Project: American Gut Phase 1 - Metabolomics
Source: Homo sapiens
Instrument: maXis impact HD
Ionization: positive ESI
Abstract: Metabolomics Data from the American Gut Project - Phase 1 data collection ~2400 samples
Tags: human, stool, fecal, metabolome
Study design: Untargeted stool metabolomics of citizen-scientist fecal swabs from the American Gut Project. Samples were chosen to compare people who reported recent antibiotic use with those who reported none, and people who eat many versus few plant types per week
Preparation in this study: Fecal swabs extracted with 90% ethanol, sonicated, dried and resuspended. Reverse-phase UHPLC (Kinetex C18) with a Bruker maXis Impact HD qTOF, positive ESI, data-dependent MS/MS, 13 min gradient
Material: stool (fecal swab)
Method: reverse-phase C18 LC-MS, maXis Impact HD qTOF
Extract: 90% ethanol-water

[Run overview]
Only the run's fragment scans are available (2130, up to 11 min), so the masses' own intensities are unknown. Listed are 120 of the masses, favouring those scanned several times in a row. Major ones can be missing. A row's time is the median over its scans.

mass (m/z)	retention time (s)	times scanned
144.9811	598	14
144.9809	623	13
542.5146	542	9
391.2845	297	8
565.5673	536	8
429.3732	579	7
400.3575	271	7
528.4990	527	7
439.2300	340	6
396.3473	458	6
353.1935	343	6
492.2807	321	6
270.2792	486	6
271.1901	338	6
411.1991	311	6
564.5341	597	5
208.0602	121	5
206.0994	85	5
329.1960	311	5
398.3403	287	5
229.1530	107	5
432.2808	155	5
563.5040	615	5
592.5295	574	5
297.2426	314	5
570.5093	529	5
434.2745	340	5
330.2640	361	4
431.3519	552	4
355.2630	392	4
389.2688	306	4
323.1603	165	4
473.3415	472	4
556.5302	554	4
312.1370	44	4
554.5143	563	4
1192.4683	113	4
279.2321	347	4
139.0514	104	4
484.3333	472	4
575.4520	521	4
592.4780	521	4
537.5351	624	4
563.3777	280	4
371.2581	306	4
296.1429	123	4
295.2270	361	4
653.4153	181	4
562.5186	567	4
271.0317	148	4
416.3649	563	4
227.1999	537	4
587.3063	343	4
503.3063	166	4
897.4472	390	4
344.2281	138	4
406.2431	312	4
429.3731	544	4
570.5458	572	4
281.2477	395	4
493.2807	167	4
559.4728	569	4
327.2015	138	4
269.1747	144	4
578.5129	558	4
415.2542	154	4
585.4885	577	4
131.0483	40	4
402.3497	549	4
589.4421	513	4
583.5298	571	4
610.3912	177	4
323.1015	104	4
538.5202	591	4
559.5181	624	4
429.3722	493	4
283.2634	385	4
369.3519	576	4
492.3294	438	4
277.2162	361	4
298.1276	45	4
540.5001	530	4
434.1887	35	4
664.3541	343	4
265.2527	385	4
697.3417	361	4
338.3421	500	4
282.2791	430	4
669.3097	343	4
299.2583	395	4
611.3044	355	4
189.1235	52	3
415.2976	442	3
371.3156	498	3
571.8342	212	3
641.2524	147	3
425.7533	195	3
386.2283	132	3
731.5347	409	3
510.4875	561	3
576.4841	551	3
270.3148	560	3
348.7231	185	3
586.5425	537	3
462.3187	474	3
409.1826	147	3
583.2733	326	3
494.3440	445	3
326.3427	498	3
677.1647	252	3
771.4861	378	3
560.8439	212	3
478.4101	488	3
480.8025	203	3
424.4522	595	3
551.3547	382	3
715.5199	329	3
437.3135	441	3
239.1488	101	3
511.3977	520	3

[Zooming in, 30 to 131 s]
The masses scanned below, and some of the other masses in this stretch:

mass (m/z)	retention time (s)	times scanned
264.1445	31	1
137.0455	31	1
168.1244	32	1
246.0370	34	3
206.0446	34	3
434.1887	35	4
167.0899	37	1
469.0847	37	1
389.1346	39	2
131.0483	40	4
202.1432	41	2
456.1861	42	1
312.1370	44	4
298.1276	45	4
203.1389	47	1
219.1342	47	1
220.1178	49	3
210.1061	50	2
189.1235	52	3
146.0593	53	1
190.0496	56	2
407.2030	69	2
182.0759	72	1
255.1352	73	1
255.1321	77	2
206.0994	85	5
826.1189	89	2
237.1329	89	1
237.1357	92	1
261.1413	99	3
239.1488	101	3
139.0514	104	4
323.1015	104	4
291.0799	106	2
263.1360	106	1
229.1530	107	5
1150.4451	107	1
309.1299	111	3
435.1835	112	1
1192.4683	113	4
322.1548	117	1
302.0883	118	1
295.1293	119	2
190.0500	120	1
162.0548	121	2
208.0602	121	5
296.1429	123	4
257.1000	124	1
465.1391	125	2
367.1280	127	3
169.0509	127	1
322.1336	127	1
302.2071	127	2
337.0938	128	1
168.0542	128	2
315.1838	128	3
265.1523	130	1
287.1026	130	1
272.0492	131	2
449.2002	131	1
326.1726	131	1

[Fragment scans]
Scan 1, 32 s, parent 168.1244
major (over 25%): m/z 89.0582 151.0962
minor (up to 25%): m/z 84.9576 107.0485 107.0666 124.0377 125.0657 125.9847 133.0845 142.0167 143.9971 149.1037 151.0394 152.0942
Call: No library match. Formula: undetermined. Neutral losses: NH3 to 151.0962. Low-mass fragments fit 151.0962 C6H15O4+.

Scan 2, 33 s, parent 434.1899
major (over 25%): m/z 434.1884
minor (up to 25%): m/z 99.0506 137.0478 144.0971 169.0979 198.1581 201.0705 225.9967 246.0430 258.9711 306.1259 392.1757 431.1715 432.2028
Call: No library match. Formula: undetermined.

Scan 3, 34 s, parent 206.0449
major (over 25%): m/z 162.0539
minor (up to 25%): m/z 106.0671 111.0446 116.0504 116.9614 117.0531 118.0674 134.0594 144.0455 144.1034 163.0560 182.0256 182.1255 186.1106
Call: Ion C10H8NO4+, likely [M+H]+ of C10H7NO4; structure open.
Peak formulas, by exact mass:
162.0539 C9H8NO2+
134.0594 C8H8NO+

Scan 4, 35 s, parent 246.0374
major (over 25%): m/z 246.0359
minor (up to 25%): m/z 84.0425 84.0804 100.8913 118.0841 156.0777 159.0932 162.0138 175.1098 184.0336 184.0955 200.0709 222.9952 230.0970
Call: The ion is C10H9NNaO5+. This ion alone may not settle the call.

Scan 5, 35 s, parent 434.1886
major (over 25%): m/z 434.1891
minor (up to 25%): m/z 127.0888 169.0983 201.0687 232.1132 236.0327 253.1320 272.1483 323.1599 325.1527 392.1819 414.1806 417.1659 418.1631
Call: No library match. Formula: undetermined. Neutral losses: HF to 414.1806.

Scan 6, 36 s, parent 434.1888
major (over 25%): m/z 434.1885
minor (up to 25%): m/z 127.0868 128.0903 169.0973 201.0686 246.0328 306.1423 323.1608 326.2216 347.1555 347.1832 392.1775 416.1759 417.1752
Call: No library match. Formula: undetermined. Neutral losses: H2O to 416.1759, C2H2O to 392.1775. Low-mass fragments fit 127.0868 C6H11N2O+.

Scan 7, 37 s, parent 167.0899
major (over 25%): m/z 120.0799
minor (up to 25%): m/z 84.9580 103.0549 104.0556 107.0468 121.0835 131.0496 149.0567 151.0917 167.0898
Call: Likely Phenylalanine, NC(Cc1ccccc1)C(=O)O (C9H11NO2, [M+H]+). Class: Carboxylic acids and derivatives. What was isolated is the M+1 isotope of that ion.

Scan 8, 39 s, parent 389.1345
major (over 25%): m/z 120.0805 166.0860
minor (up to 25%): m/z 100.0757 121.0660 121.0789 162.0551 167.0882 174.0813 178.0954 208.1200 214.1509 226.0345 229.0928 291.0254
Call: Tentative composition C19H21N2O7+. Class: Carboxylic acids and derivatives.
Peak formulas, by exact mass:
226.0345 C9H8NO6+
166.0860 C9H12NO2+
162.0551 C9H8NO2+
120.0805 C8H10N+
100.0757 C5H10NO+

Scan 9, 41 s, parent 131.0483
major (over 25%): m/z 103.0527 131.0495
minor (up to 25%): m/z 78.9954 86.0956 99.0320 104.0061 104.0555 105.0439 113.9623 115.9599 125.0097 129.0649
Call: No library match. Formula: undetermined. Neutral losses: CO to 103.0527.

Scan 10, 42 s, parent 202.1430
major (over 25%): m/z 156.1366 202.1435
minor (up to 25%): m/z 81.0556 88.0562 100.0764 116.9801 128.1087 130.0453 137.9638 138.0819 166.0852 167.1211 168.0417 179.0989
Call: The ion is C10H20NO3+. This scan alone may not settle the call.

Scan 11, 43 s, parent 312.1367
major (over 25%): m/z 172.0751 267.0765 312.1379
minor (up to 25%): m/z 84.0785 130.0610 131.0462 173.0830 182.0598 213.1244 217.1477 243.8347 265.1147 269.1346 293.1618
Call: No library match. Formula candidates: C15H23NO4P+, score 0.09.

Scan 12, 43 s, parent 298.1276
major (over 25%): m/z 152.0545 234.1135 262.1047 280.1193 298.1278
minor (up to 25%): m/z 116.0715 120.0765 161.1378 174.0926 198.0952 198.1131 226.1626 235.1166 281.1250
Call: The ion is C14H20NO6+. This scan alone may not settle the call.

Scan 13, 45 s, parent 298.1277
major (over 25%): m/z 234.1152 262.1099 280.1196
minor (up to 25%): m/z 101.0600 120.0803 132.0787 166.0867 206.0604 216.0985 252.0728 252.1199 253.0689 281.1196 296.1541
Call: The ion is C14H20NO6+. This scan alone may not settle the call.

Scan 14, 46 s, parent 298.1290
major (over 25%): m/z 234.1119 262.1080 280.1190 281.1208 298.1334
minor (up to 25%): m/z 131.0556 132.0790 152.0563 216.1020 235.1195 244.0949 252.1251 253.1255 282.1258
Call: Tentative composition C14H20NO6+.

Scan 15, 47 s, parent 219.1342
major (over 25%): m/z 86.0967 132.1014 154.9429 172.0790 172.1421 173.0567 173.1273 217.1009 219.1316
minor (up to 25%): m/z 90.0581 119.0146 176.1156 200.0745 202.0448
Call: Ion C9H19N2O4+, likely [M+H]+ of C9H18N2O4; structure open.

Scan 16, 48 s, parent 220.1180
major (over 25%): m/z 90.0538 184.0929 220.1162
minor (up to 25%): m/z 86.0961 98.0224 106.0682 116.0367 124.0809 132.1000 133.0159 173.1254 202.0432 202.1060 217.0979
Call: [M+H]+ of C9H17NO5; best candidate, uncertain: pantothenic acid, CC(C)(CO)C(O)C(=O)NCCC(=O)O.

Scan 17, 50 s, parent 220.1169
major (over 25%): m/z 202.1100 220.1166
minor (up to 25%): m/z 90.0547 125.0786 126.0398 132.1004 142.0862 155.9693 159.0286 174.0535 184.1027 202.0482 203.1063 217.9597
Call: The ion is C9H18NO5+. This scan alone may not settle the call.

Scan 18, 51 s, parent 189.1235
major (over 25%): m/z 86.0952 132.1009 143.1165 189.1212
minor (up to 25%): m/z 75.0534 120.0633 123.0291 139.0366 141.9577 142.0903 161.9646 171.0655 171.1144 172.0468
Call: Ion C8H17N2O3+, likely [M+H]+ of C8H16N2O3; structure open. Class: Carboxylic acids and derivatives. This scan alone may not settle the call.
Structure candidates for C8H16N2O3 [M+H]+, most likely first:
Gly-Ile, CCC(C)C(NC(=O)CN)C(=O)O: 0.15
other: 0.85
Peak formulas, by exact mass:
189.1212 precursor
143.1165 C7H15N2O+
132.1009 C6H14NO2+
86.0952 C5H12N+

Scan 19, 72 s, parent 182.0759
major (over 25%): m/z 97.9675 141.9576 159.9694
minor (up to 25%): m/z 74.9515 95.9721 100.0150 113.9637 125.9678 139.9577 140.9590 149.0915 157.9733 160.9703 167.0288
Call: Likely inorganic or metal-containing ion.

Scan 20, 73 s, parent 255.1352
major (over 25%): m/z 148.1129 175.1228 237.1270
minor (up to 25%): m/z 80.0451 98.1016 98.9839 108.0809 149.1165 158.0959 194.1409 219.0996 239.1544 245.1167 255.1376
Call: The ion is C12H19N2O4+. This scan alone may not settle the call.

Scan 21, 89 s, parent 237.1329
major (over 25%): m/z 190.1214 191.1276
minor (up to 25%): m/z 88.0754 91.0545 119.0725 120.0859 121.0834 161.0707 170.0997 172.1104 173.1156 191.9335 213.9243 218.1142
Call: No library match. Formula: undetermined. Low-mass fragments fit 91.0545 C7H7+, 88.0754 C4H10NO+.

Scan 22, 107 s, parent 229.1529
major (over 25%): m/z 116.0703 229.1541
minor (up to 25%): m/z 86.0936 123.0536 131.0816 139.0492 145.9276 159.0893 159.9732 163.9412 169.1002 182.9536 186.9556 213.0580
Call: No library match. Formula: undetermined. Low-mass fragments fit 131.0816 C5H11N2O2+, 116.0703 C5H10NO2+.

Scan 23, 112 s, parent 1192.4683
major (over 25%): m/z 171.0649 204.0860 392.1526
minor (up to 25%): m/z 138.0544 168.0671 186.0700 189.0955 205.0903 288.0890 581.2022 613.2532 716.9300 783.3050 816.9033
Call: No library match. Formula: undetermined. Low-mass fragments fit 171.0649 C8H11O4+, 138.0544 C7H8NO2+.

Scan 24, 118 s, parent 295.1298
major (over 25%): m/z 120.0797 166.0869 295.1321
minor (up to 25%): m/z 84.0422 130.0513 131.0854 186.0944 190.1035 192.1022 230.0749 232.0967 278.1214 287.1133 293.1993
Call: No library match. Formula: undetermined. Neutral losses: C5H7NO3 to 166.0869. Low-mass fragments fit 131.0854 C10H11+.

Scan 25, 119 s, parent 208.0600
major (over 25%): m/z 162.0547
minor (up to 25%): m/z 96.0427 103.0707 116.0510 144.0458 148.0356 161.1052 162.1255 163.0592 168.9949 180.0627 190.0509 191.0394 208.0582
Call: Ion C10H10NO4+, likely [M+H]+ of C10H9NO4; structure open. This scan alone may not settle the call.
Peak formulas, by exact mass:
208.0582 precursor
162.0547 C9H8NO2+

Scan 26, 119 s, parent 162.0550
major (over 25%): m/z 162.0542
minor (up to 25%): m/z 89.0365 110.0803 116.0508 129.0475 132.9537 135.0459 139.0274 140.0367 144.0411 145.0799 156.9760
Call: The ion is C9H8NO2+. Possibly formed in the source.

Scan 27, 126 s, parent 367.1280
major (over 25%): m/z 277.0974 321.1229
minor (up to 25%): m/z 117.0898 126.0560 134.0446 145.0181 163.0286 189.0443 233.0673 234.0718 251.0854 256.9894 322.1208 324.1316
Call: Tentative composition C20H19N2O5+. This scan alone may not settle the call.
Peak formulas, by exact mass:
321.1229 C19H17N2O3+
233.0673 C12H11NO4+•
134.0446 C4H8NO4+

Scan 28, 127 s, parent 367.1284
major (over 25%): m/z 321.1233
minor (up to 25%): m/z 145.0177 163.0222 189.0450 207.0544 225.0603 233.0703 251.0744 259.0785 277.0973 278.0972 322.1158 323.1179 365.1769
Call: Tentative composition C20H19N2O5+. This scan alone may not settle the call.
Peak formulas, by exact mass:
321.1233 C19H17N2O3+
277.0973 C17H13N2O2+
233.0703 C15H9N2O+
207.0544 C13H7N2O+

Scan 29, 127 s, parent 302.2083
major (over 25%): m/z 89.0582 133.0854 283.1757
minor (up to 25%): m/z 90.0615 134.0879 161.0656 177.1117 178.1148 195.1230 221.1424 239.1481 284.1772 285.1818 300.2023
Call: Tentative composition C14H28N3O4+. This scan alone may not settle the call. Some main peaks are unassigned, so the spectrum may be mixed.

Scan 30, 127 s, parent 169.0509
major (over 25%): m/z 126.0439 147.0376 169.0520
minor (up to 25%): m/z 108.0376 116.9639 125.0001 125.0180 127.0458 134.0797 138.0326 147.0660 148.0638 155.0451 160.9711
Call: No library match. Formula: undetermined. Neutral losses: HNCO to 126.0439.

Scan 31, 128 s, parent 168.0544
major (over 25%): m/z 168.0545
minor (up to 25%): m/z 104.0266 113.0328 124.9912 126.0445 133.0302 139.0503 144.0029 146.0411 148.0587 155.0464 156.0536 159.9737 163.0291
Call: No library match. Formula: undetermined. Neutral losses: C2H2O to 126.0445. Low-mass fragments fit 139.0503 C6H7N2O2+.

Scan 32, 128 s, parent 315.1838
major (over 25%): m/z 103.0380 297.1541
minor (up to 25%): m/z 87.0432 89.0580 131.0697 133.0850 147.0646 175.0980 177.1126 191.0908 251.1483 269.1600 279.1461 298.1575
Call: Reads as magnesium adduct ion (MgC15H31O3S+).

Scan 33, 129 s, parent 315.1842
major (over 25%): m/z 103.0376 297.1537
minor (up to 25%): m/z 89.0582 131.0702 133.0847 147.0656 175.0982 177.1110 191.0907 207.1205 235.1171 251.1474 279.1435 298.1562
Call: Reads as magnesium adduct ion (MgC15H31O3S+).

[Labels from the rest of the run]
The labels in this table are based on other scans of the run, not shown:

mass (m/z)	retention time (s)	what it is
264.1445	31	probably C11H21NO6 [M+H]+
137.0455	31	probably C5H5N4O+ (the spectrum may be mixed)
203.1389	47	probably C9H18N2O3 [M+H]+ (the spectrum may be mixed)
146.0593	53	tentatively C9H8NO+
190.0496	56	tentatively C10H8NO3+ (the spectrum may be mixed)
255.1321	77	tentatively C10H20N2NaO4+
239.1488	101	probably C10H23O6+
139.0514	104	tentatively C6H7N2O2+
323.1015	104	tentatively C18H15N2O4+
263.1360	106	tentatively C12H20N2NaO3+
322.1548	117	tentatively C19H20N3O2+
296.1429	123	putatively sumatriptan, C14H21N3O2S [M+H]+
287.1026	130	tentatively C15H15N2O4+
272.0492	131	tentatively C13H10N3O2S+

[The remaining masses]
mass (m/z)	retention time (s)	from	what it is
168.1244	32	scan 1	unassigned
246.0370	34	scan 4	probably C10H9NNaO5+
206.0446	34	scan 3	probably C10H7NO4 [M+H]+
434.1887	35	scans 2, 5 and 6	unassigned
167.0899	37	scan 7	perhaps an isotope peak of C9H12NO2+
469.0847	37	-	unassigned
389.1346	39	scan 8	tentatively C19H21N2O7+
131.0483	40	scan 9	unassigned
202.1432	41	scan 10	probably C10H20NO3+
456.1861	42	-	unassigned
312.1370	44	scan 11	unassigned
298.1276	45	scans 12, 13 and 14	probably C14H20NO6+
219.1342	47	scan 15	probably C9H18N2O4 [M+H]+
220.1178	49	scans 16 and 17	tentatively pantothenic acid, C9H17NO5 [M+H]+
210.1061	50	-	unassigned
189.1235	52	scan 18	probably C8H16N2O3 [M+H]+
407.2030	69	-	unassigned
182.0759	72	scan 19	probably an inorganic or metal-containing ion
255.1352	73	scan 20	probably C12H19N2O4+
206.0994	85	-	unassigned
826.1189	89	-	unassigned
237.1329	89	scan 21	unassigned
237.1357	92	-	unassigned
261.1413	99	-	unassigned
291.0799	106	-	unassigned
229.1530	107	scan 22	unassigned
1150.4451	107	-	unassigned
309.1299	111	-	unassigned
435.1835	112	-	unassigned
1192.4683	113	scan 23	unassigned
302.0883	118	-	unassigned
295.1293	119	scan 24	unassigned
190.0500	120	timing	probably [M+H-H2O]+ of the molecule that gives 208.0602 (C10H9NO4)
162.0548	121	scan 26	probably C9H8NO2+
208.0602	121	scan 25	probably C10H9NO4 [M+H]+
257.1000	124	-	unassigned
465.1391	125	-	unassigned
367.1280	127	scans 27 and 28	tentatively C20H19N2O5+
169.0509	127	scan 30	unassigned
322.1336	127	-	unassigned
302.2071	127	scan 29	tentatively C14H28N3O4+ (the spectrum may be mixed)
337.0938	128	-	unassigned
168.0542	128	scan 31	unassigned
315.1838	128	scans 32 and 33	probably a magnesium adduct ion
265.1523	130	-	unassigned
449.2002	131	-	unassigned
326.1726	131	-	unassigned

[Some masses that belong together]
- At 121 s, 2 masses probably come from one molecule, C10H9NO4: 208.0602 [M+H]+ and 190.0500 [M+H-H2O]+.